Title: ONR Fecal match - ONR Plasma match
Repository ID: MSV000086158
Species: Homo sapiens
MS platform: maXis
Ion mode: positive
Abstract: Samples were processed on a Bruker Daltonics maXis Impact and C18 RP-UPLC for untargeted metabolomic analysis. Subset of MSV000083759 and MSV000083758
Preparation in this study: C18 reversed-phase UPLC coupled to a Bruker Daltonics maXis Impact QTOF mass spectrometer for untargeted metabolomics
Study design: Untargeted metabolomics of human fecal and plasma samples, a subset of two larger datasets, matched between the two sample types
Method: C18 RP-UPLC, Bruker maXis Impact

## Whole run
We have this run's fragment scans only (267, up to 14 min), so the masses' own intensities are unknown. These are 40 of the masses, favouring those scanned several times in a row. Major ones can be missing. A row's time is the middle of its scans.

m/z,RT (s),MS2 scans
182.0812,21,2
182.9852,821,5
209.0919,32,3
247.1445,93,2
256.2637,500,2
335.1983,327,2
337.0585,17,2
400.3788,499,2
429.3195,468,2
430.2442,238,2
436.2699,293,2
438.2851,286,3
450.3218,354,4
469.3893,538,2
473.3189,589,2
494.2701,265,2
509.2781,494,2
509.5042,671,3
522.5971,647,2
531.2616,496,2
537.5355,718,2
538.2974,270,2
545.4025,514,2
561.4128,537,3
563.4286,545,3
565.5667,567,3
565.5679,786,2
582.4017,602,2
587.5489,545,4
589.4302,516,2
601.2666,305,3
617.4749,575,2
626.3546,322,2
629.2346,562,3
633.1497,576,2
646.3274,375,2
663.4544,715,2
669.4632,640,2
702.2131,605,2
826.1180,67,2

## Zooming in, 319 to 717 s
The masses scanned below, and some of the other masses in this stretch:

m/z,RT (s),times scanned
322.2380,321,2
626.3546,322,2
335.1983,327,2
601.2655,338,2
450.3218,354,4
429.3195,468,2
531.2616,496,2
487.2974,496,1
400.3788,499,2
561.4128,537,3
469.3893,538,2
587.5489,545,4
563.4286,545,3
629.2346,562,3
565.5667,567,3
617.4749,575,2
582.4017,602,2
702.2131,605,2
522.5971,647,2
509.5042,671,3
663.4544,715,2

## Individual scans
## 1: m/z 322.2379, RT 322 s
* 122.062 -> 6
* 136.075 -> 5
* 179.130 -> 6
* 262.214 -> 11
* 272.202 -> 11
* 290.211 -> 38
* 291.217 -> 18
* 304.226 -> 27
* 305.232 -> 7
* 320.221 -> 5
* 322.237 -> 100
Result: Ion C19H32NO3+, likely [M+H]+ of C19H31NO3; structure open. (p = 0.94).
Fragment ions: m/z 322.237 C19H32NO3+ precursor; m/z 304.226 C19H30NO2+; m/z 290.211 C18H28NO2+; m/z 179.130 C11H17NO+•; m/z 136.075 C8H10NO+

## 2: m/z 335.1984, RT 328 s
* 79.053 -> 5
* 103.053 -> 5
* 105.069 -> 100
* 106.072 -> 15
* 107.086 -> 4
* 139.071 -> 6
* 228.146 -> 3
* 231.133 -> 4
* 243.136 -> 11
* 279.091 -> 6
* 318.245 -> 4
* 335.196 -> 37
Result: Ion C19H23N6+, likely [M+H]+ of C19H22N6; structure open. (p = 0.97).
Ranked candidates for C19H22N6 [M+H]+: 2-N,4-N-bis(2-phenylethyl)-1,3,5-triazine-2,4,6-triamine, Nc1nc(NCCc2ccccc2)nc(NCCc2ccccc2)n1 (5%); Cc1ccccc1CNc1nc(N)nc(NCc2ccccc2C)n1 (in silico) (5%); Cc1ccc(CNc2nc(N)nc(NCc3ccc(C)cc3)n2)cc1 (in silico) (3%); none of these (87%)
Fragment ions: m/z 335.196 C19H23N6+ precursor; m/z 107.086 C8H11+; m/z 105.069 C8H9+; m/z 103.053 C8H7+; m/z 79.053 C6H7+

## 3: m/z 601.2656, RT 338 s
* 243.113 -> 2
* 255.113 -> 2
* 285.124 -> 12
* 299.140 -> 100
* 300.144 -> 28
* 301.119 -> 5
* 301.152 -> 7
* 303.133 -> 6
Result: The ion is C33H37N4O7+. (p = 0.95). Likely class: Tetrapyrroles and derivatives.
Fragment ions: m/z 303.133 C16H19N2O4+; m/z 299.140 C20H17N3+•; m/z 285.124 C19H15N3+•

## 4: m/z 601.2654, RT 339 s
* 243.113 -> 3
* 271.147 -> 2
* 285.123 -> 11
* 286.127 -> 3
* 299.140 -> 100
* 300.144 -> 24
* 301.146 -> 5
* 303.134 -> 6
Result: The ion is C33H37N4O7+. (p = 0.95). Likely class: Tetrapyrroles and derivatives.
Fragment ions: m/z 303.134 C16H19N2O4+; m/z 299.140 C20H17N3+•; m/z 285.123 C16H17N2O3+

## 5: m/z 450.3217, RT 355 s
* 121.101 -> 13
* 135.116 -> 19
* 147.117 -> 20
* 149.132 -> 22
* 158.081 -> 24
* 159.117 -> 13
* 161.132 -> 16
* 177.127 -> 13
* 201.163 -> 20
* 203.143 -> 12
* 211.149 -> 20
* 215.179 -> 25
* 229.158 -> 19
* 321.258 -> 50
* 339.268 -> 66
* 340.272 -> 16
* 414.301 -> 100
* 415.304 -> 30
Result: Level 2: glycodeoxycholic acid | C26H43NO5 | [M+H]+ | CC(CCC(=O)NCC(=O)O)C1CCC2C3CCC4CC(O)CCC4(C)C3CC(O)C12C. Class: Steroids and steroid derivatives.
Fragment ions: m/z 414.301 C26H40NO3+; m/z 339.268 C24H35O+; m/z 229.158 C16H21O+; m/z 215.179 C16H23+; m/z 203.143 C14H19O+; m/z 201.163 C15H21+; m/z 177.127 C12H17O+; m/z 161.132 C12H17+; m/z 159.117 C12H15+; m/z 158.081 C7H12NO3+ (piece *C(C)CCC(=O)NCC(=O)O); m/z 149.132 C11H17+; m/z 147.117 C11H15+; m/z 135.116 C10H15+; m/z 121.101 C9H13+

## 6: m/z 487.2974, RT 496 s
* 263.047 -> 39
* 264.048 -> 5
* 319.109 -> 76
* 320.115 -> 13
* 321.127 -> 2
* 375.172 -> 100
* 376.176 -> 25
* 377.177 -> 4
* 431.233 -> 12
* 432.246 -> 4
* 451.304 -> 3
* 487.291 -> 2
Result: Tentatively CC(C)(C)c1cc2c(c(C(C)(C)C)c1)OP(=O)(O)Oc1c(cc(C(C)(C)C)cc1C(C)(C)C)C2 (C29H43O4P, [M+H]+). (p = 0.53). Likely class: Organic phosphoric acids and derivatives.
Ranked candidates for C29H43O4P [M+H]+: CC(C)(C)c1cc2c(c(C(C)(C)C)c1)OP(=O)(O)Oc1c(cc(C(C)(C)C)cc1C(C)(C)C)C2 (53%); CC(C)(C)c1ccc2c(C(C)(C)C)c1Cc1c(C(C)(C)C)ccc(c1C(C)(C)C)OP(=O)(O)O2 (4%); COP1(=O)Oc2c(cc(C(C)(C)C)cc2C(C)(C)C)-c2cc(C(C)(C)C)cc(C(C)(C)C)c2O1 (4%); CC(C)(C)c1cc2c(c(C(C)(C)C)c1)Cc1c(cc(C(C)(C)C)cc1C(C)(C)C)OP(=O)(O)O2 (4%); none of these (35%)
Fragment ions: m/z 487.291 C29H44O4P+ precursor; m/z 431.233 C25H36O4P+; m/z 375.172 C21H28O4P+; m/z 319.109 C17H20O4P+

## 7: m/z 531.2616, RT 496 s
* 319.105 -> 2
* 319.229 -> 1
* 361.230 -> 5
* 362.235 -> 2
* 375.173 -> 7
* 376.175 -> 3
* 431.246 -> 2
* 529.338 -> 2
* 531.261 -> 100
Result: Appears at about the same time as scan 6, and the two masses fit one molecule, C29H43O4P, as [M+H]+ there and [M+2Na-H]+ here. Going by this scan only: Formula C33H33F3N2O ([M+H]+), rings plus double bonds: 17. No structure assigned.
Fragment ions: m/z 531.261 C33H34F3N2O+ precursor; m/z 431.246 C31H31N2+; m/z 375.173 C28H23O+; m/z 361.230 C26H30F+; m/z 319.105 C17H14F3N2O+

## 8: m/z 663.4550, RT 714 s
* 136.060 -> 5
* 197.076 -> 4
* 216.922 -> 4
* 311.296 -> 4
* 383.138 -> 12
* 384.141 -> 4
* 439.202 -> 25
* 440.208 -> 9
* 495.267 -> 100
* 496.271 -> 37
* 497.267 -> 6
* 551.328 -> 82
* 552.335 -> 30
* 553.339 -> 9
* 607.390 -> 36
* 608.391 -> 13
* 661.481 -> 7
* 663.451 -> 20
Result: [M+H]+, C42H63O4P, c1cc(C(C)(C)C)cc(C(C)(C)C)c1OP(=O)(Oc1ccc(C(C)(C)C)cc1C(C)(C)C)Oc1ccc(C(C)(C)C)cc1C(C)(C)C, Tris(2,4-di-tert-butylphenyl)phosphate [level 2].
Fragment ions: m/z 663.451 C42H64O4P+ precursor; m/z 607.390 C38H56O4P+; m/z 552.335 C34H49O4P+•; m/z 551.328 C34H48O4P+; m/z 439.202 C26H32O4P+; m/z 383.138 C22H24O4P+

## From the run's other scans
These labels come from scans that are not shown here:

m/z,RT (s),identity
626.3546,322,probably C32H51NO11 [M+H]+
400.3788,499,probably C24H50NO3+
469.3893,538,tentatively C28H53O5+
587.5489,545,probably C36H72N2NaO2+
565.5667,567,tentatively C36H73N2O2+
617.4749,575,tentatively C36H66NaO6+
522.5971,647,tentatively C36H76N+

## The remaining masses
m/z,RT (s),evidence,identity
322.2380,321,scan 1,probably C19H31NO3 [M+H]+
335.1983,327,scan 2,probably C19H22N6 [M+H]+
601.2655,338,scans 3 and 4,C33H37N4O7+
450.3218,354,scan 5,"putatively glycodeoxycholic acid, C26H43NO5 [M+H]+"
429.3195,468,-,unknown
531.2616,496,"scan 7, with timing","probably C33H33F3N2O [M+H]+, though it may just be [M+2Na-H]+ of the molecule that gives 487.2974 (C29H43O4P), usually a lab contaminant"
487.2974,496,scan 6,"tentatively CC(C)(C)c1cc2c(c(C(C)(C)C)c1)OP(=O)(O)Oc1c(cc(C(C)(C)C)cc1C(C)(C)C)C2, C29H43O4P [M+H]+, usually a lab contaminant"
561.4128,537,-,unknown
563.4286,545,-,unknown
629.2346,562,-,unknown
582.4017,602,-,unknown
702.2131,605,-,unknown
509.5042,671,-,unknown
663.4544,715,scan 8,"putatively Tris(2,4-di-tert-butylphenyl)phosphate, C42H63O4P [M+H]+, usually a lab contaminant"